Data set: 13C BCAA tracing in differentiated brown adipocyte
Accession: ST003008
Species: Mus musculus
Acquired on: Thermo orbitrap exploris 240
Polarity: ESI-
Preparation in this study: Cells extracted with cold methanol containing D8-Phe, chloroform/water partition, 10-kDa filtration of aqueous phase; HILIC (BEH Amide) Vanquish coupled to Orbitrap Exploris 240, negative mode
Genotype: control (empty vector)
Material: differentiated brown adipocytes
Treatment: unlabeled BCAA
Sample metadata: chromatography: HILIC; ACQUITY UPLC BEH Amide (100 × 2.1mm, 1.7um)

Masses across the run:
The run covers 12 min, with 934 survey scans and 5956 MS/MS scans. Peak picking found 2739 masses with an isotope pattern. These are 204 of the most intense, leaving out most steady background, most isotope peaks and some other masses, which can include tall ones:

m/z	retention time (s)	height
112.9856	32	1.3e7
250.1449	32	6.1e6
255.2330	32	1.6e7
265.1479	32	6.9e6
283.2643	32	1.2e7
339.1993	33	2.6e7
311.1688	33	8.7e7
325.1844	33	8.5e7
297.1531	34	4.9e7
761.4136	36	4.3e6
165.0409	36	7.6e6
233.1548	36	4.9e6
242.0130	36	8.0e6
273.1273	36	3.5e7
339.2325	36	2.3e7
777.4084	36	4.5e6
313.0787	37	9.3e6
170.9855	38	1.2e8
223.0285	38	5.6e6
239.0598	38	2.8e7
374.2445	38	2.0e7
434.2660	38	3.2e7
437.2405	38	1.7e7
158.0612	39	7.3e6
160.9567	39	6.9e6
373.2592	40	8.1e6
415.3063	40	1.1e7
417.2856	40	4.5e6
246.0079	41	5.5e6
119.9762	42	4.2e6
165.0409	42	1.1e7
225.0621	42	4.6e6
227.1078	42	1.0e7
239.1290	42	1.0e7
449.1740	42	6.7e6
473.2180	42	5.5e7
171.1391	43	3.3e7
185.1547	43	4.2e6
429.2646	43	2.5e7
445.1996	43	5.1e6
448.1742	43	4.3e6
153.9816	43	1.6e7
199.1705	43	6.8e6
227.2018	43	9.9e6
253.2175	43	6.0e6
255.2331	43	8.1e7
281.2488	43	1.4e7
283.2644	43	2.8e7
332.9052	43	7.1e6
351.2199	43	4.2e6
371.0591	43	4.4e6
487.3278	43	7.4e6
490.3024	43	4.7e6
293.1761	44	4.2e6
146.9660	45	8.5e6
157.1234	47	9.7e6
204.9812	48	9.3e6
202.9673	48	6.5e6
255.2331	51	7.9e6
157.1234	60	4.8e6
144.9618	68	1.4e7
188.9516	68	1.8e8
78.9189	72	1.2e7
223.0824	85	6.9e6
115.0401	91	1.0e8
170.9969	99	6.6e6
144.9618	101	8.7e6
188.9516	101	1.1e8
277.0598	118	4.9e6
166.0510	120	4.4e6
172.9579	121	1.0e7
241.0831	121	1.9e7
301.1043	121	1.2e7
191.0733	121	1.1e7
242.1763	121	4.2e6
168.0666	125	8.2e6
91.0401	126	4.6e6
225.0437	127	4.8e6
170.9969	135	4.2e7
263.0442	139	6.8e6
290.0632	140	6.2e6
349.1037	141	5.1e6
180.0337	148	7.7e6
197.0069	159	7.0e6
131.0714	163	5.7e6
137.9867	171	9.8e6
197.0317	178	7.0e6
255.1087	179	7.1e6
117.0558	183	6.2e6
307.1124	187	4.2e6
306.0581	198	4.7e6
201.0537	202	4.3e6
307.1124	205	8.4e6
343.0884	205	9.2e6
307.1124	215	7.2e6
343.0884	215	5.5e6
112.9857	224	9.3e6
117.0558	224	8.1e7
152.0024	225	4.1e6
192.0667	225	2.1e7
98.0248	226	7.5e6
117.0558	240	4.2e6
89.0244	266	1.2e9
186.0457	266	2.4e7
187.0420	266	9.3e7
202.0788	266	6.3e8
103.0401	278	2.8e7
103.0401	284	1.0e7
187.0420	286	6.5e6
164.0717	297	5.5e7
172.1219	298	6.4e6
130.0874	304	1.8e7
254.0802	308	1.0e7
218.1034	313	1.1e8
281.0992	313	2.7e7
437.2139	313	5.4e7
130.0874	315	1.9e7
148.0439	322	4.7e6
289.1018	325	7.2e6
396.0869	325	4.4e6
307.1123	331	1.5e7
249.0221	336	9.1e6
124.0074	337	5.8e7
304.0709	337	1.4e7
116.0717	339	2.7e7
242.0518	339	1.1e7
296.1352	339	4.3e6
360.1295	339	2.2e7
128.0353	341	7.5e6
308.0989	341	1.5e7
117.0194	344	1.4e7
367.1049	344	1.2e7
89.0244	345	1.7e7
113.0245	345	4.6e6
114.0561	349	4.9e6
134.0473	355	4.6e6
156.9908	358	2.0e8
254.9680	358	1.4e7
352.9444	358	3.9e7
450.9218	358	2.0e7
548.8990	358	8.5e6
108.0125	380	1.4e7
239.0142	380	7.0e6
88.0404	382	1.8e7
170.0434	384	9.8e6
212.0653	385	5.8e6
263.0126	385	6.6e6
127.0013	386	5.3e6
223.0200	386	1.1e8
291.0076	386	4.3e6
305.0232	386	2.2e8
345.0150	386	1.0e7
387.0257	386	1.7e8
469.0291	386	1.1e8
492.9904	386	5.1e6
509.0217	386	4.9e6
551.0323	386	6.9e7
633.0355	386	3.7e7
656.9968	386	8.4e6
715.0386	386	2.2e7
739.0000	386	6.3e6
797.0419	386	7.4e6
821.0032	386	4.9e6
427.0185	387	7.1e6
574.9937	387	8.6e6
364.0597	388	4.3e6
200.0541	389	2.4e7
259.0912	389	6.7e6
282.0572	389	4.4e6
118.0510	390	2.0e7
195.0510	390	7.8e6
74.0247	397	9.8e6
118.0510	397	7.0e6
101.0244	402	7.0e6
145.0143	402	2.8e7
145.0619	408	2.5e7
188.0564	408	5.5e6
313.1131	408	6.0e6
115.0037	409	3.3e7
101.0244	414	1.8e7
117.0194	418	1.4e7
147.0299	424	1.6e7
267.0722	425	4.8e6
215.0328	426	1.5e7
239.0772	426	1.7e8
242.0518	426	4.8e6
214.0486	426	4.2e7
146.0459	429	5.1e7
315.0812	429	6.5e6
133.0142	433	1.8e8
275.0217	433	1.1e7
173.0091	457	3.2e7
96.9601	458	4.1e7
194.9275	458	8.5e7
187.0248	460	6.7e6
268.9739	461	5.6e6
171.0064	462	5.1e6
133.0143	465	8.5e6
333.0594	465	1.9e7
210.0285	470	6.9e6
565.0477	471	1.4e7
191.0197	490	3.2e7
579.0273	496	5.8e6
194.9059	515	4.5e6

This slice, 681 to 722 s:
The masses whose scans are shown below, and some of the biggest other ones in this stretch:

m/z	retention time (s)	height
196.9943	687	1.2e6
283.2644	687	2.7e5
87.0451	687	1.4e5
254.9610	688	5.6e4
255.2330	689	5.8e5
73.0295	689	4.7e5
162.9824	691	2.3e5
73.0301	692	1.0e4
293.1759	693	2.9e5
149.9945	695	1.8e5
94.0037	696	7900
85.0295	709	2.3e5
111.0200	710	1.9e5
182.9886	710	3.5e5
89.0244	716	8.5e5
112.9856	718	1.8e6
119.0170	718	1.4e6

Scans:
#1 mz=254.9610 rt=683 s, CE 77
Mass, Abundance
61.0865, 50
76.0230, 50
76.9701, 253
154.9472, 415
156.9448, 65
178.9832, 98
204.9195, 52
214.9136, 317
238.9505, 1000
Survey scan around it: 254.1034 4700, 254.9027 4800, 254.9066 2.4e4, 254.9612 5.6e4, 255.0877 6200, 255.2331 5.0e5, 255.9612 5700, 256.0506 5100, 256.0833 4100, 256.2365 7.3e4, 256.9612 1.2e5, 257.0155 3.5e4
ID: Likely inorganic or metal-containing ion. The spectrum may be mixed.

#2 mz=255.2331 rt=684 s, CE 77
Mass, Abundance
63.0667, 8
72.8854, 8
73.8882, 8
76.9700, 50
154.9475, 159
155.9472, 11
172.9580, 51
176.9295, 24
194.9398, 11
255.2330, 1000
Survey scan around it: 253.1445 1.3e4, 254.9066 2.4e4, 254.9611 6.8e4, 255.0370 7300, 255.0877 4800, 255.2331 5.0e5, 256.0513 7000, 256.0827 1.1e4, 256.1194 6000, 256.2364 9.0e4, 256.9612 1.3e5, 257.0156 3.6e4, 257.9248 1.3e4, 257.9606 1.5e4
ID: Ion formula C16H31O2-; adduct and structure open.

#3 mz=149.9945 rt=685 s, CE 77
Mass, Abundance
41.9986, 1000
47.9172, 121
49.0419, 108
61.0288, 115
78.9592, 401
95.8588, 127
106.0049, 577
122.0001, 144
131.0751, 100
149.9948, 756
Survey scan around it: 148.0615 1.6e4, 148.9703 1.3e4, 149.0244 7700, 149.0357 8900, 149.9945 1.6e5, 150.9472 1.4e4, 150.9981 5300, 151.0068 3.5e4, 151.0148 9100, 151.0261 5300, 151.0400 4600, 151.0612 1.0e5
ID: Ion C5N3O3-, likely [M-H]- of C5HN3O3; structure open.

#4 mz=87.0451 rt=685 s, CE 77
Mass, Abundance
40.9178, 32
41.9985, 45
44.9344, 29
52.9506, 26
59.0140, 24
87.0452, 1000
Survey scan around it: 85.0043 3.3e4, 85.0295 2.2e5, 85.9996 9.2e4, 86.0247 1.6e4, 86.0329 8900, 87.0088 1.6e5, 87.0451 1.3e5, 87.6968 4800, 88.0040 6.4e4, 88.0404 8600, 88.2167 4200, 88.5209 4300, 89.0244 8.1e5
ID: Ion formula probably C4H7O2-. The spectrum may be mixed.

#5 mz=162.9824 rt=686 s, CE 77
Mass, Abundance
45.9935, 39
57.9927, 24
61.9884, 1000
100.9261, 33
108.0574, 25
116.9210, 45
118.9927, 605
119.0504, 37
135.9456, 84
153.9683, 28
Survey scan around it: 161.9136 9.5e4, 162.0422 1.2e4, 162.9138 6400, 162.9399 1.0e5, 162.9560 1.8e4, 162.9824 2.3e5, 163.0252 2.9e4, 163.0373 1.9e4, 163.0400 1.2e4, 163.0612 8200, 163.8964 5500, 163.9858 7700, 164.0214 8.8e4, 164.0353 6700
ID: Ion formula probably C3F5O2-. The call may need more than this one scan. Much of the strong signal is not assigned to this ion.

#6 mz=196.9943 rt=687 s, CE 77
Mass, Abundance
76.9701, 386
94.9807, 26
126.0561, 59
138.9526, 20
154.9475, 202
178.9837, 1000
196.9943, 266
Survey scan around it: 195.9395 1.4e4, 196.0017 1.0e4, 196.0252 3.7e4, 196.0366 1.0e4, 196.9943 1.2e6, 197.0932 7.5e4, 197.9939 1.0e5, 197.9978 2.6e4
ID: Likely inorganic or metal-containing ion.

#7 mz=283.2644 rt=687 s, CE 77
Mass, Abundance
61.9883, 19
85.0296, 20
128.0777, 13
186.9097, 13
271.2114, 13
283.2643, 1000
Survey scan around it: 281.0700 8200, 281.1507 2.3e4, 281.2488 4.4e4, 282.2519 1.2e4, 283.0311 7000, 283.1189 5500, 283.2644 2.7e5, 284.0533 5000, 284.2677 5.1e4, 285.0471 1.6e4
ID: Ion formula probably C18H35O2-.

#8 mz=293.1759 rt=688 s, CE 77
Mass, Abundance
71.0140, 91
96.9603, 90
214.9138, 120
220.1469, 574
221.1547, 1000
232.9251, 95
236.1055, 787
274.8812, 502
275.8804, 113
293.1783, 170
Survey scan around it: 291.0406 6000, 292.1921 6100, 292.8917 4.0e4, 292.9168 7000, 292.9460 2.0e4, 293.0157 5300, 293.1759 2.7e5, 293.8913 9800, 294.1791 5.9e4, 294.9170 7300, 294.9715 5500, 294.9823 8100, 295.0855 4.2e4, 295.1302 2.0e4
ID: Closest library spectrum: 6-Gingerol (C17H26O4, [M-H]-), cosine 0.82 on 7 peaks; too weak to name it. Candidate ion formulas, none certain: C17H25O4- 0.83. If C17H25O4-: fragment formulas: 221.1547 C14H21O2-, 71.0140 C3H3O2-.

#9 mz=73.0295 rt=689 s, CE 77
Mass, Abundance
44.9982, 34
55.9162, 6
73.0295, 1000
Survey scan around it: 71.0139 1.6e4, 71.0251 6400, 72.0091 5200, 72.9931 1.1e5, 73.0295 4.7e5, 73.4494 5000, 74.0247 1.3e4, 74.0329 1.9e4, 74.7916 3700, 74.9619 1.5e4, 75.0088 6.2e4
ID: Ion formula C3H5O2-; adduct and structure open. This scan alone may not settle the call.
Assigned peaks: 44.9982 CHO2- (loss of C2H4); 73.0295 C3H5O2- (precursor)
Possible structures for C3H6O2 [M-H]- (probability): propionate, CCC(=O)O (26%); something else (74%)

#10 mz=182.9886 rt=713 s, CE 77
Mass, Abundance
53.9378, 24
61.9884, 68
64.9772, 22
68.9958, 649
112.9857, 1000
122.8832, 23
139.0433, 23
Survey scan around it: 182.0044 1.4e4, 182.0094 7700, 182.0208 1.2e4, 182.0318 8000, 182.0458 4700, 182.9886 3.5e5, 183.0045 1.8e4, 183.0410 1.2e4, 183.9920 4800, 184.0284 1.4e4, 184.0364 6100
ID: Ion formula C3HF6O2-; adduct and structure open. Class: Organooxygen compounds.
Assigned peaks: 68.9958 CF3-; 112.9857 C2F3O2- (loss of CHF3)

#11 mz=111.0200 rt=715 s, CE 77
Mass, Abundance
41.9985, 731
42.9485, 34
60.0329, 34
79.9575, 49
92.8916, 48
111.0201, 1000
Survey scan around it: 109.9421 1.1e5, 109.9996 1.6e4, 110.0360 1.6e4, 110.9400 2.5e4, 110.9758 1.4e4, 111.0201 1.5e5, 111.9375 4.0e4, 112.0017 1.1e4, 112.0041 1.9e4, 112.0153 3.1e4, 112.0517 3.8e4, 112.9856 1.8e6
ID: Ion formula C4H3N2O2-; adduct and structure open.
Assigned peaks: 41.9985 CNO- (loss of C3H3NO); 111.0201 C4H3N2O2- (precursor)
Possible structures for C4H4N2O2 [M-H]- (probability): Uracil, O=c1cc[nH]c(=O)[nH]1 (16%); something else (84%)

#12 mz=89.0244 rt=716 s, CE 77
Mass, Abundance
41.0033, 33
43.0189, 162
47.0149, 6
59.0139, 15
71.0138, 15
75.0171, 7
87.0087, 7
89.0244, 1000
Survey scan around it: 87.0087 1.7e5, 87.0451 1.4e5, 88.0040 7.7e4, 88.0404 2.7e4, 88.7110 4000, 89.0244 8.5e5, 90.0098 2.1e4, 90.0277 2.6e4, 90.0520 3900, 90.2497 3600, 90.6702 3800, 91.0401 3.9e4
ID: Ion formula C3H5O3-; adduct and structure open.
Assigned peaks: 41.0033 C2HO- (loss of CH4O2); 43.0189 C2H3O- (loss of CH2O2); 59.0139 C2H3O2- (loss of CH2O); 71.0138 C3H3O2- (loss of H2O); 89.0244 C3H5O3- (precursor)

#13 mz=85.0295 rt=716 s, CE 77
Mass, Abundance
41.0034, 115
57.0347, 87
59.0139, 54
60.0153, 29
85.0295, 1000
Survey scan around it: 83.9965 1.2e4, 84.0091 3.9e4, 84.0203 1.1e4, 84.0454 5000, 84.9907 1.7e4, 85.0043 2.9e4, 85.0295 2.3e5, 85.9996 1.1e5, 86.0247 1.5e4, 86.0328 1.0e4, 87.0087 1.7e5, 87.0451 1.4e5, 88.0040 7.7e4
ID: Ion C4H5O2-, likely [M-H]- of C4H6O2; structure open.
Assigned peaks: 41.0034 C2HO- (loss of C2H4O); 57.0347 C3H5O- (loss of CO); 59.0139 C2H3O2- (loss of C2H2); 85.0295 C4H5O2- (precursor)
Possible structures for C4H6O2 [M-H]- (probability): Methacrylic acid, C=C(C)C(=O)O (15%); But-3-enoic acid, C=CCC(=O)O (8%); buta-1,3-diene-2,3-diol, C=C(O)C(=C)O (8%); Vinyl acetate, C=COC(C)=O (4%); something else (65%)

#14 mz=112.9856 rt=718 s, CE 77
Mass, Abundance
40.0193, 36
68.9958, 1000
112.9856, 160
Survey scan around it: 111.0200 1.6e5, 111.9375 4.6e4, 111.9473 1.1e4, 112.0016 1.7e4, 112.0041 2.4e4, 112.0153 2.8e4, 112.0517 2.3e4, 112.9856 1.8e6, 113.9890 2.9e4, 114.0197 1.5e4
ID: Ion formula C2F3O2-; adduct and structure open. Class: Carboxylic acids and derivatives. Possibly formed in the source.
Assigned peaks: 68.9958 CF3- (loss of CO2); 112.9856 C2F3O2- (precursor)

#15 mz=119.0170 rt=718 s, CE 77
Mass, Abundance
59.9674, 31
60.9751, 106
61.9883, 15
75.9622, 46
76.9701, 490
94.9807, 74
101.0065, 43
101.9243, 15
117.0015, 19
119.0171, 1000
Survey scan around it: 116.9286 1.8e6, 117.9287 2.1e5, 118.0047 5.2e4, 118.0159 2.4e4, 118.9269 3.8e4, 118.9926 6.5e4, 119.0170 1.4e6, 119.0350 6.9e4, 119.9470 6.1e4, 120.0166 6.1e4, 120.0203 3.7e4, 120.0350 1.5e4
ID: Ion formula probably C4H7O2S-. Class: Sulfonyls.
Assigned peaks: 60.9751 CHOS- (loss of C3H6O); 76.9701 CHO2S- (loss of C3H6); 101.0065 C4H5OS- (loss of H2O); 119.0171 C4H7O2S- (precursor)

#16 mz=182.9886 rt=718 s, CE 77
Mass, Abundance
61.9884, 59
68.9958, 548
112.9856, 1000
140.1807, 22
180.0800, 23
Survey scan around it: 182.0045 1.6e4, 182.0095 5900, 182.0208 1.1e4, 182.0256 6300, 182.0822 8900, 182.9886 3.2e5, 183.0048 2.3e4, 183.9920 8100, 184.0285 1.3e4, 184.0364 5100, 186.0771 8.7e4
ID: Ion formula C3HF6O2-; adduct and structure open. Class: Organooxygen compounds.
Assigned peaks: 68.9958 CF3-; 112.9856 C2F3O2- (loss of CHF3)

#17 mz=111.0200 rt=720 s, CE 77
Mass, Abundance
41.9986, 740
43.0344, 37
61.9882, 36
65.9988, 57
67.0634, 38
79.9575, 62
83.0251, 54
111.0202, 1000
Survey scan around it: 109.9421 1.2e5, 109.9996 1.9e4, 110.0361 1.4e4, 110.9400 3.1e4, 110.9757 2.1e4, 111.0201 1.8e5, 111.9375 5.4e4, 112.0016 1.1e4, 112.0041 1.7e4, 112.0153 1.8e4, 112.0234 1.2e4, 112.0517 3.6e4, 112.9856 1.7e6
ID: Ion C4H3N2O2-, likely [M-H]- of C4H4N2O2; structure open.
Assigned peaks: 41.9986 CNO- (loss of C3H3NO); 65.9988 C3NO- (loss of CH3NO); 83.0251 C3H3N2O- (loss of CO); 111.0202 C4H3N2O2- (precursor)
Possible structures for C4H4N2O2 [M-H]- (probability): Uracil, O=c1cc[nH]c(=O)[nH]1 (36%); 2-methylideneimidazolidine-4,5-dione, C=C1NC(=O)C(=O)N1 (5%); 5-methylimidazole-2,4-dione, CC1=NC(=O)NC1=O (3%); pyrazine-2,5-diol, Oc1cnc(O)cn1 (3%); something else (53%)

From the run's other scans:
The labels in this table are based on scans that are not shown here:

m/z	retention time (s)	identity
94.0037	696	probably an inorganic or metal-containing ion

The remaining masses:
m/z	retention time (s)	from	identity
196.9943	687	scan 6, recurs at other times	probably an inorganic or metal-containing ion (perhaps background, or a peak's tail)
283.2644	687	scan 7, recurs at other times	tentatively C18H35O2- (perhaps background, or a peak's tail)
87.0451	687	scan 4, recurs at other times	tentatively C4H7O2- (the spectrum may be mixed) (perhaps background, or a peak's tail)
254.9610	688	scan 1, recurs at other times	probably an inorganic or metal-containing ion (perhaps background, or a peak's tail)
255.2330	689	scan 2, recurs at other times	probably C16H31O2- (perhaps background, or a peak's tail)
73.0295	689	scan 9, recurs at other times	probably C3H5O2- (perhaps background, or a peak's tail)
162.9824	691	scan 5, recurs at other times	tentatively C3F5O2- (the spectrum may be mixed) (perhaps background, or a peak's tail)
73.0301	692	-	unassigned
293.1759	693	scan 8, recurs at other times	unassigned (perhaps background, or a peak's tail)
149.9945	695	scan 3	probably C5HN3O3 [M-H]-
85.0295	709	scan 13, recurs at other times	probably C4H6O2 [M-H]- (perhaps background, or a peak's tail)
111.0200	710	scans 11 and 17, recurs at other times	probably C4H4N2O2 [M-H]- (perhaps background, or a peak's tail)
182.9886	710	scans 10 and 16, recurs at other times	C3HF6O2- (perhaps background, or a peak's tail)
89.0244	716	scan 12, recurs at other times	C3H5O3- (perhaps background, or a peak's tail)
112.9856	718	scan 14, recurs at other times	C2F3O2- (perhaps background, or a peak's tail)
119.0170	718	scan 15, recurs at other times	tentatively C4H7O2S- (perhaps background, or a peak's tail)